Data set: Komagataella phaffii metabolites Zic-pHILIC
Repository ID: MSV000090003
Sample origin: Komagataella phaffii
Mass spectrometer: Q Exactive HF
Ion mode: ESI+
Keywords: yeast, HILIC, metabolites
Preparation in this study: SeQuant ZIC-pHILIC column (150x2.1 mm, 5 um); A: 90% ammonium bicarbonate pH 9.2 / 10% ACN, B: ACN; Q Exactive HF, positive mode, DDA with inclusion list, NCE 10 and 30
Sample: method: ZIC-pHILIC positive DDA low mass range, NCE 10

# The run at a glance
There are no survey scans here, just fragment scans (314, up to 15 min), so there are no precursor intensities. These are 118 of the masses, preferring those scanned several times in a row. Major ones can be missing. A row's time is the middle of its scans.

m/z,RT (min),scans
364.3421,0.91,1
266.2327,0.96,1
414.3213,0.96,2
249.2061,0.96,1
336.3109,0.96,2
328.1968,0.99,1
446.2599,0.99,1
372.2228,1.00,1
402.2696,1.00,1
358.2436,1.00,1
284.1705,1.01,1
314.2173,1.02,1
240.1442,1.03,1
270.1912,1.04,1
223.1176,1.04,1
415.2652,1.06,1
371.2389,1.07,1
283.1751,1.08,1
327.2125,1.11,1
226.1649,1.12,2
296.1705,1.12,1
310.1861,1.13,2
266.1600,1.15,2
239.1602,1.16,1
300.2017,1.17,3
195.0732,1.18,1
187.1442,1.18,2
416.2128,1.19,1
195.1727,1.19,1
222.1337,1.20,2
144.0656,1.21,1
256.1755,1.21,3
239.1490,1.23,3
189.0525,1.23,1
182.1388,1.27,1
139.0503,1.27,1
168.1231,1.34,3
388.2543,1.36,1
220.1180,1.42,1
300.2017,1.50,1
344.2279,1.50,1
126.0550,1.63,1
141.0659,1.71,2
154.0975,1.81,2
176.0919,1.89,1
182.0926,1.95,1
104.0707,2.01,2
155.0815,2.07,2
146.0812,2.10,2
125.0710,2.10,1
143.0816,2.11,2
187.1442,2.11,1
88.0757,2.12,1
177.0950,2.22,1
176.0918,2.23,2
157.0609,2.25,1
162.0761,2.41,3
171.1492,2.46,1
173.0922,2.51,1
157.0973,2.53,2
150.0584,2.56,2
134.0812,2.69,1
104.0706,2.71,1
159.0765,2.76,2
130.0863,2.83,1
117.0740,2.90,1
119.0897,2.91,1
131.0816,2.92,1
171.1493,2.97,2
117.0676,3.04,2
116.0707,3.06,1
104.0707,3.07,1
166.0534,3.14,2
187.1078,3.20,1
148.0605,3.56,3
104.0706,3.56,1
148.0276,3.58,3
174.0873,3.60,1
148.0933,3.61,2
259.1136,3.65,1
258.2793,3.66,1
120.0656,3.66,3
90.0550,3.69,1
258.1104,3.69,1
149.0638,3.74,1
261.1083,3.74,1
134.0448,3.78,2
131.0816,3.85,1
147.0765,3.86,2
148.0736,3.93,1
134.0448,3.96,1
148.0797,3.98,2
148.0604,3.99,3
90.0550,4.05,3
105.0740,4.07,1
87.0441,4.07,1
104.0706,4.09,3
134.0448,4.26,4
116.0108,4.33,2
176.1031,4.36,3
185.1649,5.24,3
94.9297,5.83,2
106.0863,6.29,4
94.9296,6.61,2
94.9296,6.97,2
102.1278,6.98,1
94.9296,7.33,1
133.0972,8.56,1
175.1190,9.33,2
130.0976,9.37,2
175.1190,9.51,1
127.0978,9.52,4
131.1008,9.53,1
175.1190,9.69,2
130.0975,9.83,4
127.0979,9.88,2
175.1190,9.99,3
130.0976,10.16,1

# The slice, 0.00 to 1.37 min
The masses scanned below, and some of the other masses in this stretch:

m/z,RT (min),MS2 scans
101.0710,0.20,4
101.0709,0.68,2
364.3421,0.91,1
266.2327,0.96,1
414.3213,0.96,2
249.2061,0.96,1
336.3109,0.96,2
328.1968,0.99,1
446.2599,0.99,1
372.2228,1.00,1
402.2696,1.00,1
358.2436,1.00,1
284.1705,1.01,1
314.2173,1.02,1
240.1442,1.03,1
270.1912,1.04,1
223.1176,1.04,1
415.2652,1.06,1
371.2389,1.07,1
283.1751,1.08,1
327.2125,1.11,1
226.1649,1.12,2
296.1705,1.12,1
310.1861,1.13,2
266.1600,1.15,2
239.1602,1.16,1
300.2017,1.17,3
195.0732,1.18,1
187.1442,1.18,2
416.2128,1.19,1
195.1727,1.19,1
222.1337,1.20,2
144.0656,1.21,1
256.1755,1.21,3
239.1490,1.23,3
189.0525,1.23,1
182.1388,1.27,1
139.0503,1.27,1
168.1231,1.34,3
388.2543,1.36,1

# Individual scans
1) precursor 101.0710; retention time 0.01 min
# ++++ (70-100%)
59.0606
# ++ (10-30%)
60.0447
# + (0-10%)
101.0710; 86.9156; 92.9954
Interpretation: Ion C4H9N2O+, likely [M+H]+ of C4H8N2O; structure open.
Peak formulas, by exact mass:
- 101.0710 C4H9N2O+ (precursor)
- 60.0447 C2H6NO+ loss of C2H3N
- 59.0606 C2H7N2+ loss of C2H2O

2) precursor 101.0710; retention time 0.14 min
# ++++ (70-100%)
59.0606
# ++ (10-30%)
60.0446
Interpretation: Ion C4H9N2O+, likely [M+H]+ of C4H8N2O; structure open. Likely class: Carboxylic acids and derivatives.
Peak formulas, by exact mass:
- 60.0446 C2H6NO+ loss of C2H3N
- 59.0606 C2H7N2+ loss of C2H2O

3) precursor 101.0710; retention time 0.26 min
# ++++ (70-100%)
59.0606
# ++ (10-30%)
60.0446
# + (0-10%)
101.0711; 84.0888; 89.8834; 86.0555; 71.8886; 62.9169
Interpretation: Ion formula C4H9N2O+; adduct and structure open.
Peak formulas, by exact mass:
- 101.0711 C4H9N2O+ (precursor)
- 60.0446 C2H6NO+ loss of C2H3N
- 59.0606 C2H7N2+ loss of C2H2O

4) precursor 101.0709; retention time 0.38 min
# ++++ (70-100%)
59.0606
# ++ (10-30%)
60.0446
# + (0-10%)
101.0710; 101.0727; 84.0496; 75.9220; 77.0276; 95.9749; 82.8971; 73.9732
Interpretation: Ion formula C4H9N2O+; adduct and structure open. This scan alone may not settle the call.
Peak formulas, by exact mass:
- 101.0710 C4H9N2O+ (precursor)
- 60.0446 C2H6NO+ loss of C2H3N
- 59.0606 C2H7N2+ loss of C2H2O

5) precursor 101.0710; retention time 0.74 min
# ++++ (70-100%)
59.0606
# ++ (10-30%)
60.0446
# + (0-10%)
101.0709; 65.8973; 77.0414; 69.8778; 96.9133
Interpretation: Ion formula C4H9N2O+; adduct and structure open.
Peak formulas, by exact mass:
- 101.0709 C4H9N2O+ (precursor)
- 60.0446 C2H6NO+ loss of C2H3N
- 59.0606 C2H7N2+ loss of C2H2O

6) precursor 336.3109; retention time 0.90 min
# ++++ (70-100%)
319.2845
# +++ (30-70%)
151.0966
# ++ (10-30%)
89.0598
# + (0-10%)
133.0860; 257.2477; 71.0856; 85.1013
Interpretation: [M+NH4]+ of C18H38O4; a weak lead is Triethylene Glycol Monododecyl Ether, CCCCCCCCCCCCOCCOCCOCCO or something close to it. Likely class: Organooxygen compounds.
Peak formulas, by exact mass:
- 319.2845 C18H39O4+ loss of NH3
- 151.0966 C6H15O4+

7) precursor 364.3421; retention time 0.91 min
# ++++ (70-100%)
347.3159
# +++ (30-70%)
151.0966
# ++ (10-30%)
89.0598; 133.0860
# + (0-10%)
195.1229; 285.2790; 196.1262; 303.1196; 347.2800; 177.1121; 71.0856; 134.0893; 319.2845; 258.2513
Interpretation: [M+NH4]+ of C20H42O4; a weak lead is 2-[2-(2-tetradecoxyethoxy)ethoxy]ethanol, CCCCCCCCCCCCCCOCCOCCOCCO or something close to it. Likely class: Organooxygen compounds.
Peak formulas, by exact mass:
- 347.3159 C20H43O4+ loss of NH3
- 151.0966 C6H15O4+

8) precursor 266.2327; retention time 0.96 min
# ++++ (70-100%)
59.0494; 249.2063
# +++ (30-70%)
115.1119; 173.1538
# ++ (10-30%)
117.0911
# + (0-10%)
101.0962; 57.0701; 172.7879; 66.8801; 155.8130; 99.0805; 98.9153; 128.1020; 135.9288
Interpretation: [M+NH4]+ of C13H28O4; a weak lead is Tri(propylene glycol) butyl ether, CCCCOCC(C)OCC(C)OCC(C)O or something close to it. Likely class: Organooxygen compounds.
Peak formulas, by exact mass:
- 249.2063 C13H29O4+ loss of NH3
- 173.1538 C10H21O2+
- 117.0911 C6H13O2+
- 115.1119 C7H15O+
- 101.0962 C6H13O+
- 59.0494 C3H7O+
Chance of each structure for C13H28O4 [M+NH4]+:
- Tri(propylene glycol) butyl ether, CCCCOCC(C)OCC(C)OCC(C)O 37%
- 3-[3-(3-butoxypropoxy)propoxy]propan-1-ol, CCCCOCCCOCCCOCCCO 14%
- something else 49%

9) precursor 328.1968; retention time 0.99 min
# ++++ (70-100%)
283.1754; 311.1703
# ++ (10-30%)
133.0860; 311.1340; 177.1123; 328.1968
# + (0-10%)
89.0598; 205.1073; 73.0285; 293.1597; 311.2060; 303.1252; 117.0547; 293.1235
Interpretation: Tentatively O=COCCOCCOCCOCCOCCOCCO (C13H26O8, [M+NH4]+).
Peak formulas, by exact mass:
- 328.1968 C13H30NO8+ (precursor)
- 311.1703 C13H27O8+ loss of NH3
- 293.1597 C13H25O7+ loss of H2O + NH3
- 283.1754 C12H27O7+ loss of CH3NO
- 177.1123 C8H17O4+
- 133.0860 C6H13O3+
- 89.0598 C4H9O2+
- 73.0285 C3H5O2+
Chance of each structure for C13H26O8 [M+NH4]+:
- O=COCCOCCOCCOCCOCCOCCO 68%
- something else 32%

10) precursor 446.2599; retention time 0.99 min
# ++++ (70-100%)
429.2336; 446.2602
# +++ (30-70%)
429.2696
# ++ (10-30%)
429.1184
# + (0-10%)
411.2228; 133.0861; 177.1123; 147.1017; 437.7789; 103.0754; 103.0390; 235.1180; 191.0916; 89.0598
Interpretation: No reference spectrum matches. Formula: undetermined. Precursor loses NH3 to 429.2336. Small ions: 133.0861 C6H13O3+.

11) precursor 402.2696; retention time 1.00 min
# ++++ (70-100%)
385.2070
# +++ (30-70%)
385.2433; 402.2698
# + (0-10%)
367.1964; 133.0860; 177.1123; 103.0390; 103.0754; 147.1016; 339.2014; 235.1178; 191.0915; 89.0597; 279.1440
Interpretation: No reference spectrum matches. Formula: undetermined. Precursor loses NH3 to 385.2433. Small ions: 133.0860 C6H13O3+.

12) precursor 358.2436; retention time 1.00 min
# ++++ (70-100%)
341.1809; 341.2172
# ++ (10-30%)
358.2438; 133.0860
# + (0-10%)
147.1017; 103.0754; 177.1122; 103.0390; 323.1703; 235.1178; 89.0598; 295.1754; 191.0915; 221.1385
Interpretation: Tentative composition C15H36NO8+. This spectrum alone may not be enough to confirm it.

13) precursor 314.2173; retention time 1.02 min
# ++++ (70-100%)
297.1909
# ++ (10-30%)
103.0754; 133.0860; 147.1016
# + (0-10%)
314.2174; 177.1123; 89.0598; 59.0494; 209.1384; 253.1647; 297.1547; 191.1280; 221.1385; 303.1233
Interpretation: Tentatively hexaethylene glycol monomethyl ether, COCCOCCOCCOCCOCCOCCO (C13H28O7, [M+NH4]+).
Peak formulas, by exact mass:
- 314.2174 C13H32NO7+ (precursor)
- 297.1909 C13H29O7+ loss of NH3
- 147.1016 C7H15O3+
- 133.0860 C6H13O3+
- 103.0754 C5H11O2+
- 89.0598 C4H9O2+
Chance of each structure for C13H28O7 [M+NH4]+:
- hexaethylene glycol monomethyl ether, COCCOCCOCCOCCOCCOCCO 63%
- something else 37%

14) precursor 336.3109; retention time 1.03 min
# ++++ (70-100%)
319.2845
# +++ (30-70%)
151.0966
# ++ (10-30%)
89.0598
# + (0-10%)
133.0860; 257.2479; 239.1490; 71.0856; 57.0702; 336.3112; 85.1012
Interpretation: [M+NH4]+ of C18H38O4; a weak lead is Triethylene Glycol Monododecyl Ether, CCCCCCCCCCCCOCCOCCOCCO or something close to it. Likely class: Organooxygen compounds.
Peak formulas, by exact mass:
- 336.3112 C18H42NO4+ (precursor)
- 319.2845 C18H39O4+ loss of NH3
- 151.0966 C6H15O4+

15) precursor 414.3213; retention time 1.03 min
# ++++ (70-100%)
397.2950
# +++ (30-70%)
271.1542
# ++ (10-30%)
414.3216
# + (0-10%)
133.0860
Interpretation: Ion formula C23H44NO5+; adduct and structure open.
Peak formulas, by exact mass:
- 414.3216 C23H44NO5+ (precursor)
- 397.2950 C23H41O5+ loss of NH3
- 271.1542 C14H23O5+

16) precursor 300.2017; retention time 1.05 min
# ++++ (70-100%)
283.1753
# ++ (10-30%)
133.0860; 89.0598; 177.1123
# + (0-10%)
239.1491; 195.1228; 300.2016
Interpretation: C12H26O7, seen as [M+NH4]+; assigned to Hexaethylene glycol, OCCOCCOCCOCCOCCOCCO. Likely class: Organooxygen compounds.
Peak formulas, by exact mass:
- 300.2016 C12H30NO7+ (precursor)
- 283.1753 C12H27O7+ loss of NH3
- 133.0860 C6H13O3+
- 89.0598 C4H9O2+
Chance of each structure for C12H26O7 [M+NH4]+:
- Hexaethylene glycol, OCCOCCOCCOCCOCCOCCO 96%
- something else 4%

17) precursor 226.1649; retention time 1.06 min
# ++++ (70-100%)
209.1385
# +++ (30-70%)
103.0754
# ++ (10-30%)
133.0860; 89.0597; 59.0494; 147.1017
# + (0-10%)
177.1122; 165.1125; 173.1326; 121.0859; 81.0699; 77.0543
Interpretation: [M+NH4]+ of C9H20O5, probably COCCOCCOCCOCCO. Likely class: Organooxygen compounds.
Peak formulas, by exact mass:
- 209.1385 C9H21O5+ loss of NH3
- 177.1122 C8H17O4+
- 147.1017 C7H15O3+
- 133.0860 C6H13O3+
- 103.0754 C5H11O2+
- 89.0597 C4H9O2+
- 59.0494 C3H7O+
Chance of each structure for C9H20O5 [M+NH4]+:
- COCCOCCOCCOCCO 80%
- something else 20%

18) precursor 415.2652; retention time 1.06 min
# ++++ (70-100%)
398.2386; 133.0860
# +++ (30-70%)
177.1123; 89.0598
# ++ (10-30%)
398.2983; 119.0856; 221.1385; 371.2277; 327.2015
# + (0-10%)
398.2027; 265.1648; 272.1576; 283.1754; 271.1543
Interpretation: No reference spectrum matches. Candidate ion formulas, none certain: C17H39N2O9+, score 0.49. Precursor loses NH3 to 398.2386. Small ions: 133.0860 C6H13O3+, 119.0856 C9H11+, 89.0598 C4H9O2+. Commonly read as 133.0860 (polyethylene glycol unit), 89.0598 (polyethylene glycol unit), though other structures fit.

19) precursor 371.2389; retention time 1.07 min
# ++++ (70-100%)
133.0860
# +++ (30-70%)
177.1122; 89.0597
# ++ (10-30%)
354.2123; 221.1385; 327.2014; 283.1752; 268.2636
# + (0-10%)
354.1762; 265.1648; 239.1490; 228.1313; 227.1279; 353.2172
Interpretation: Tentative composition C18H36NaO6+.
Peak formulas, by exact mass:
- 265.1648 C12H25O6+
- 221.1385 C10H21O5+
- 177.1122 C8H17O4+
- 133.0860 C6H13O3+
- 89.0597 C4H9O2+
Chance of each structure for C18H36O6 [M+Na]+:
- Lauryl glucoside, CCCCCCCCCCCCOC1OC(CO)C(O)C(O)C1O 17%
- something else 83%

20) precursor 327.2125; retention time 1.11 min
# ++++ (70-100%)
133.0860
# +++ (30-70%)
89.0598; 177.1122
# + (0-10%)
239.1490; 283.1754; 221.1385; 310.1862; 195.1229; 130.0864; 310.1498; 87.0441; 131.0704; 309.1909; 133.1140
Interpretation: Tentative composition C13H31N2O7+. This ion alone may not settle the call.
Peak formulas, by exact mass:
- 310.1862 C13H28NO7+ loss of NH3
- 283.1754 C12H27O7+ loss of CH4N2
- 239.1490 C10H23O6+ loss of C3H8N2O
- 221.1385 C10H21O5+
- 177.1122 C8H17O4+
- 133.0860 C6H13O3+
- 89.0598 C4H9O2+

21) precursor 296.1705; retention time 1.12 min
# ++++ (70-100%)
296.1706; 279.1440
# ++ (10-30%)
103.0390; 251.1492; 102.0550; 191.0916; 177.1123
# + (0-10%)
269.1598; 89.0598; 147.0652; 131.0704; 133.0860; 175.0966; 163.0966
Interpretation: Ion formula C12H26NO7+; adduct and structure open.
Peak formulas, by exact mass:
- 296.1706 C12H26NO7+ (precursor)
- 279.1440 C12H23O7+ loss of NH3
- 269.1598 C11H25O7+ loss of HCN
- 251.1492 C11H23O6+ loss of CH3NO
- 191.0916 C8H15O5+
- 177.1123 C8H17O4+
- 175.0966 C8H15O4+
- 163.0966 C7H15O4+
- 147.0652 C6H11O4+
- 133.0860 C6H13O3+
- 131.0704 C6H11O3+
- 103.0390 C4H7O3+
- 89.0598 C4H9O2+

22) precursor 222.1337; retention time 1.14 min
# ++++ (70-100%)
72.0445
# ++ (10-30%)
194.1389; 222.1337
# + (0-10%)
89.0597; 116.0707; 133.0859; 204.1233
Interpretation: Ion formula C9H20NO5+; adduct and structure open. Likely class: Carboxylic acids and derivatives.
Peak formulas, by exact mass:
- 222.1337 C9H20NO5+ (precursor)
- 194.1389 C8H20NO4+ loss of CO
- 72.0445 C3H6NO+

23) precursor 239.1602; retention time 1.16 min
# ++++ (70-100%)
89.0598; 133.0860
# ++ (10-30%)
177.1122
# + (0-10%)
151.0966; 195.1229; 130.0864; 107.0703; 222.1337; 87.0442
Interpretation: Ion formula C9H23N2O5+; adduct and structure open. This ion alone may not settle the call.
Peak formulas, by exact mass:
- 195.1229 C8H19O5+ loss of CH4N2
- 177.1122 C8H17O4+ loss of CH6N2O
- 151.0966 C6H15O4+ loss of C3H8N2O
- 133.0860 C6H13O3+
- 89.0598 C4H9O2+

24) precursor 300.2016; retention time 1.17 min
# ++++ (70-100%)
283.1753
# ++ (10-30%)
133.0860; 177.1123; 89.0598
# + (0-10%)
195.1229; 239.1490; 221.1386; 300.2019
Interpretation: C12H26O7, seen as [M+NH4]+; assigned to Hexaethylene glycol, OCCOCCOCCOCCOCCOCCO. Likely class: Organooxygen compounds.
Peak formulas, by exact mass:
- 300.2019 C12H30NO7+ (precursor)
- 283.1753 C12H27O7+ loss of NH3
- 133.0860 C6H13O3+
- 89.0598 C4H9O2+
Chance of each structure for C12H26O7 [M+NH4]+:
- Hexaethylene glycol, OCCOCCOCCOCCOCCOCCO 95%
- something else 5%

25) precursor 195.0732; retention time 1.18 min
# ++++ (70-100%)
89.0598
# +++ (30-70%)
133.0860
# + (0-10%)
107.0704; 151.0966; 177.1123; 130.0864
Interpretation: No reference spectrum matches. Formula: undetermined. Small ions: 89.0598 C4H9O2+. Commonly read as 89.0598 (polyethylene glycol unit), though other structures fit.

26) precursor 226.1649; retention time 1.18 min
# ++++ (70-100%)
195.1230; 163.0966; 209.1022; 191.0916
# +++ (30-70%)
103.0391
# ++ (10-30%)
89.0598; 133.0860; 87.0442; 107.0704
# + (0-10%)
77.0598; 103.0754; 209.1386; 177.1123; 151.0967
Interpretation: Ion C9H24NO5+, likely [M+NH4]+ of C9H20O5; structure open.
Peak formulas, by exact mass:
- 209.1386 C9H21O5+ loss of NH3
- 195.1230 C8H19O5+ loss of CH5N
- 177.1123 C8H17O4+
- 163.0966 C7H15O4+
- 151.0967 C6H15O4+ loss of C3H9NO
- 133.0860 C6H13O3+
- 107.0704 C4H11O3+
- 103.0754 C5H11O2+
- 103.0391 C4H7O3+
- 89.0598 C4H9O2+
- 87.0442 C4H7O2+
- 77.0598 C3H9O2+
Chance of each structure for C9H20O5 [M+NH4]+:
- COCCOCCOCCOCCO 27%
- 1,1-dimethoxy-2-[2-(2-methoxyethoxy)ethoxy]ethane, COCCOCCOCC(OC)OC 14%
- 3-[2-[2-(2-hydroxyethoxy)ethoxy]ethoxy]propan-1-ol, OCCCOCCOCCOCCO (in silico) 3%
- something else 56%

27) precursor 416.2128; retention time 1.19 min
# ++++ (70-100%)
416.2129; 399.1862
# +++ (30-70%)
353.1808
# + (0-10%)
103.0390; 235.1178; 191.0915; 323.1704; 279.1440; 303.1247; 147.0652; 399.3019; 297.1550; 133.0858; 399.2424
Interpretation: Ion C16H34NO11+; neutral C16H30O11, RDBE 2; structure open.
Peak formulas, by exact mass:
- 416.2129 C16H34NO11+ (precursor)
- 399.1862 C16H31O11+ loss of NH3
- 353.1808 C15H29O9+ loss of CH5NO2
- 323.1704 C14H27O8+ loss of C2H7NO3
- 235.1178 C10H19O6+
- 191.0915 C8H15O5+
- 103.0390 C4H7O3+

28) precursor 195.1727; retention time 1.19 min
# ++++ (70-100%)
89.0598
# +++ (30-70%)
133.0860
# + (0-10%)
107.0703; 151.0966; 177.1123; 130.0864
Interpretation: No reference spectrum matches. Formula: undetermined.

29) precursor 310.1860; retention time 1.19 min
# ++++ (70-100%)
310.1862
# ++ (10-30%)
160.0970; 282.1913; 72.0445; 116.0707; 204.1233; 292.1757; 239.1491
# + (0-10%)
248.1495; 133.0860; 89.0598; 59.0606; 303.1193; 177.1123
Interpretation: Ion C13H28NO7+, likely [M+H]+ of C13H27NO7; structure open. Likely class: Carboxylic acids and derivatives.
Peak formulas, by exact mass:
- 310.1862 C13H28NO7+ (precursor)
- 292.1757 C13H26NO6+ loss of H2O
- 282.1913 C12H28NO6+ loss of CO
- 248.1495 C11H22NO5+ loss of C2H6O2
- 239.1491 C10H23O6+ loss of C3H5NO
- 204.1233 C9H18NO4+
- 177.1123 C8H17O4+
- 160.0970 C7H14NO3+
- 133.0860 C6H13O3+
- 116.0707 C5H10NO2+
- 89.0598 C4H9O2+
- 72.0445 C3H6NO+
Chance of each structure for C13H27NO7 [M+H]+:
- O=CNCCOCCOCCOCCOCCOCCO (in silico) 18%
- something else 82%

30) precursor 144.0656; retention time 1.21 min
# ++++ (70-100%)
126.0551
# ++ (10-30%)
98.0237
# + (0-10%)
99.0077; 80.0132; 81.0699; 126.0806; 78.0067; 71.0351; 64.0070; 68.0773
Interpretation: Tentatively N-ethylmaleamic acid, CCNC(=O)C=CC(=O)O (C6H9NO3, [M+H]+).
Peak formulas, by exact mass:
- 126.0551 C6H8NO2+ loss of H2O
- 99.0077 C4H3O3+ loss of C2H7N
- 98.0237 C4H4NO2+ loss of C2H6O
Chance of each structure for C6H9NO3 [M+H]+:
- N-ethylmaleamic acid, CCNC(=O)C=CC(=O)O 65%
- something else 35%

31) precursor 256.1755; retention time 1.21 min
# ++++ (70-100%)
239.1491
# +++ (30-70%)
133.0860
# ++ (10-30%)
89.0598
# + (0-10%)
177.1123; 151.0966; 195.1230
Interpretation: C10H22O6, seen as [M+NH4]+; assigned to pentaethylene glycol, OCCOCCOCCOCCOCCO. Likely class: Organooxygen compounds.
Peak formulas, by exact mass:
- 239.1491 C10H23O6+ loss of NH3
- 177.1123 C8H17O4+
- 133.0860 C6H13O3+
- 89.0598 C4H9O2+
Chance of each structure for C10H22O6 [M+NH4]+:
- pentaethylene glycol, OCCOCCOCCOCCOCCO 90%
- something else 10%

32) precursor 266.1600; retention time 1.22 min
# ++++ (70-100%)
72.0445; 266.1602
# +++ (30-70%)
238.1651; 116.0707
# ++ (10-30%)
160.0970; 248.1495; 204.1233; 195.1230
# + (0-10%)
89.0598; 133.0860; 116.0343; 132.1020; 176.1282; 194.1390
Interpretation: Ion C11H24NO6+, likely [M+H]+ of C11H23NO6; structure open. Likely class: Carboxylic acids and derivatives.
Peak formulas, by exact mass:
- 266.1602 C11H24NO6+ (precursor)
- 248.1495 C11H22NO5+ loss of H2O
- 238.1651 C10H24NO5+ loss of CO
- 204.1233 C9H18NO4+ loss of C2H6O2
- 195.1230 C8H19O5+ loss of C3H5NO
- 160.0970 C7H14NO3+
- 133.0860 C6H13O3+
- 116.0707 C5H10NO2+
- 89.0598 C4H9O2+
- 72.0445 C3H6NO+
Chance of each structure for C11H23NO6 [M+H]+:
- O=CNCCOCCOCCOCCOCCO (in silico) 19%
- something else 81%

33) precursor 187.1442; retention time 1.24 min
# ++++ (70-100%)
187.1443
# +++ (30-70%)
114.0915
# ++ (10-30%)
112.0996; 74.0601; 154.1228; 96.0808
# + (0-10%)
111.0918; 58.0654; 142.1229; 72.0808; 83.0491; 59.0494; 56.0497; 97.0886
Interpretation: Ion C9H19N2O2+, likely [M+H]+ of C9H18N2O2; structure open.
Peak formulas, by exact mass:
- 187.1443 C9H19N2O2+ (precursor)
- 142.1229 C8H16NO+ loss of CH3NO
- 114.0915 C6H12NO+ loss of C3H7NO
- 111.0918 C6H11N2+ loss of C3H8O2
- 96.0808 C6H10N+ loss of C3H9NO2
- 83.0491 C5H7O+
- 74.0601 C3H8NO+
- 72.0808 C4H10N+
- 59.0494 C3H7O+
- 58.0654 C3H8N+
- 56.0497 C3H6N+
Chance of each structure for C9H18N2O2 [M+H]+:
- CC1(C)CC(=NO)CC(C)(C)N1O 25%
- 5-ethyl-3-hydroxy-2,2,4,4-tetramethyl-1-oxidoimidazol-1-ium, CCC1=[N+]([O-])C(C)(C)N(O)C1(C)C 11%
- 3-hydroxy-2,2,4,4,6-pentamethyl-1-oxido-5H-pyrimidin-1-ium, CC1=[N+]([O-])C(C)(C)N(O)C(C)(C)C1 7%
- CC1=[N+]([O-])C(C)C(C)N(O)C1(C)C 5%
- something else 52%

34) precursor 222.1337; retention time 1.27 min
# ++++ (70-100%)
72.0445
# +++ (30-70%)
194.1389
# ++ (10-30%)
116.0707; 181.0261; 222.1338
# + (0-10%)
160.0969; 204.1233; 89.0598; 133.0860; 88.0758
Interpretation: Ion formula C9H20NO5+; adduct and structure open. Likely class: Carboxylic acids and derivatives.
Peak formulas, by exact mass:
- 222.1338 C9H20NO5+ (precursor)
- 194.1389 C8H20NO4+ loss of CO
- 160.0969 C7H14NO3+ loss of C2H6O2
- 116.0707 C5H10NO2+
- 72.0445 C3H6NO+

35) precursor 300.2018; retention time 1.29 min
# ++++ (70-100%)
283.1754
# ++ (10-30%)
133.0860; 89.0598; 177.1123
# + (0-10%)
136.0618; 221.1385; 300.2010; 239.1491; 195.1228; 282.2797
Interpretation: C12H26O7, seen as [M+NH4]+; assigned to Hexaethylene glycol, OCCOCCOCCOCCOCCOCCO. Likely class: Organooxygen compounds.
Peak formulas, by exact mass:
- 300.2010 C12H30NO7+ (precursor)
- 283.1754 C12H27O7+ loss of NH3
- 133.0860 C6H13O3+
- 89.0598 C4H9O2+
Chance of each structure for C12H26O7 [M+NH4]+:
- Hexaethylene glycol, OCCOCCOCCOCCOCCOCCO 95%
- something else 5%

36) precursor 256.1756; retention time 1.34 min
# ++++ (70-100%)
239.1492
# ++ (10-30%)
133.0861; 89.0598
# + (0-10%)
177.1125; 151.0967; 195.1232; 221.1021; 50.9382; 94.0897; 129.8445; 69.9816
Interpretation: [M+NH4]+ of C10H22O6, probably pentaethylene glycol, OCCOCCOCCOCCOCCO. Likely class: Organooxygen compounds.
Peak formulas, by exact mass:
- 239.1492 C10H23O6+ loss of NH3
- 177.1125 C8H17O4+
- 133.0861 C6H13O3+
- 89.0598 C4H9O2+
Chance of each structure for C10H22O6 [M+NH4]+:
- pentaethylene glycol, OCCOCCOCCOCCOCCO 90%
- something else 10%

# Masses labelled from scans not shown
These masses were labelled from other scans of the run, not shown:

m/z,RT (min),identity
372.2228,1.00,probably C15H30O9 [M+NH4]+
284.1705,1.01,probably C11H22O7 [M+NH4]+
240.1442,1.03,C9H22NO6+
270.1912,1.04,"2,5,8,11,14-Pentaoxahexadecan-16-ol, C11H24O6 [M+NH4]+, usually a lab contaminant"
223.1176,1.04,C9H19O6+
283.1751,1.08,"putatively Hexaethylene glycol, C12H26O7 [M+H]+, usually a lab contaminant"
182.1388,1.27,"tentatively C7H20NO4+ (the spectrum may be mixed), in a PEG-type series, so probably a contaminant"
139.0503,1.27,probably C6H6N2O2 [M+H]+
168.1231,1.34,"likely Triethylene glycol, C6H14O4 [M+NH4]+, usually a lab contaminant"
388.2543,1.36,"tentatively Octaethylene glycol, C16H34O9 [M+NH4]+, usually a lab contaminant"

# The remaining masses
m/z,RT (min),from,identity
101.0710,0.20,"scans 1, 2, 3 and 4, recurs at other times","probably C4H8N2O [M+H]+ (perhaps background, or a peak's tail)"
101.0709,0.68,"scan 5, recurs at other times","C4H9N2O+ (perhaps background, or a peak's tail)"
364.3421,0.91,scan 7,"tentatively 2-[2-(2-tetradecoxyethoxy)ethoxy]ethanol or an isomer, C20H42O4 [M+NH4]+, usually a lab contaminant"
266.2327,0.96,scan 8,"tentatively Tri(propylene glycol) butyl ether or an isomer, C13H28O4 [M+NH4]+, usually a lab contaminant"
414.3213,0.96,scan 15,C23H44NO5+
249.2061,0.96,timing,"probably [M+H]+ of the molecule that gives 266.2327 (tentatively Tri(propylene glycol) butyl ether or an isomer), usually a lab contaminant"
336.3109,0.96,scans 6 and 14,"tentatively Triethylene Glycol Monododecyl Ether or an isomer, C18H38O4 [M+NH4]+, usually a lab contaminant"
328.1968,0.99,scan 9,"tentatively O=COCCOCCOCCOCCOCCOCCO, C13H26O8 [M+NH4]+, usually a lab contaminant"
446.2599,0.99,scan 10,no label
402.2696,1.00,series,"probably a PEG-type polymer or detergent, one of a series with steps of C2H4O"
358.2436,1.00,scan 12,"tentatively C15H36NO8+, in a PEG-type series, so probably a contaminant"
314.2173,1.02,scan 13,"tentatively hexaethylene glycol monomethyl ether, C13H28O7 [M+NH4]+, usually a lab contaminant"
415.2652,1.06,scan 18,no label
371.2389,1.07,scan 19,tentatively C18H36NaO6+
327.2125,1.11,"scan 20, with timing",probably [M+NH4]+ of the molecule that gives 310.1861 (C13H27NO7)
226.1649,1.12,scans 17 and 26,"likely COCCOCCOCCOCCO, C9H20O5 [M+NH4]+, usually a lab contaminant"
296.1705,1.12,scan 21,C12H26NO7+
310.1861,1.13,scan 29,probably C13H27NO7 [M+H]+
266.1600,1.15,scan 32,probably C11H23NO6 [M+H]+
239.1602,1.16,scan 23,probably C9H23N2O5+
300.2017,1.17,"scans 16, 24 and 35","Hexaethylene glycol, C12H26O7 [M+NH4]+, usually a lab contaminant"
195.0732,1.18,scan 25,no label
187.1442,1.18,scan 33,probably C9H18N2O2 [M+H]+
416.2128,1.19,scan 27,C16H34NO11+
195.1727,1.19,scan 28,no label
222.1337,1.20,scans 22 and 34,C9H20NO5+
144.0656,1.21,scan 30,"tentatively N-ethylmaleamic acid, C6H9NO3 [M+H]+"
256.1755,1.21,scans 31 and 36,"pentaethylene glycol, C10H22O6 [M+NH4]+, usually a lab contaminant"
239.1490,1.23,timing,"probably [M+H]+ of the molecule that gives 256.1755 (pentaethylene glycol), usually a lab contaminant"
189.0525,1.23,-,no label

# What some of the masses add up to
- At 0.96 min, 2 masses probably come from one molecule, tentatively Tri(propylene glycol) butyl ether or an isomer (C13H28O4), usually a lab contaminant: 266.2327 [M+NH4]+ and 249.2061 [M+H]+.
- At 1.13 min, 2 masses probably come from one molecule, C13H27NO7: 310.1861 [M+H]+ and 327.2125 [M+NH4]+.
- At 1.21 min, 2 masses probably come from one molecule, pentaethylene glycol (C10H22O6), usually a lab contaminant: 256.1755 [M+NH4]+ and 239.1490 [M+H]+.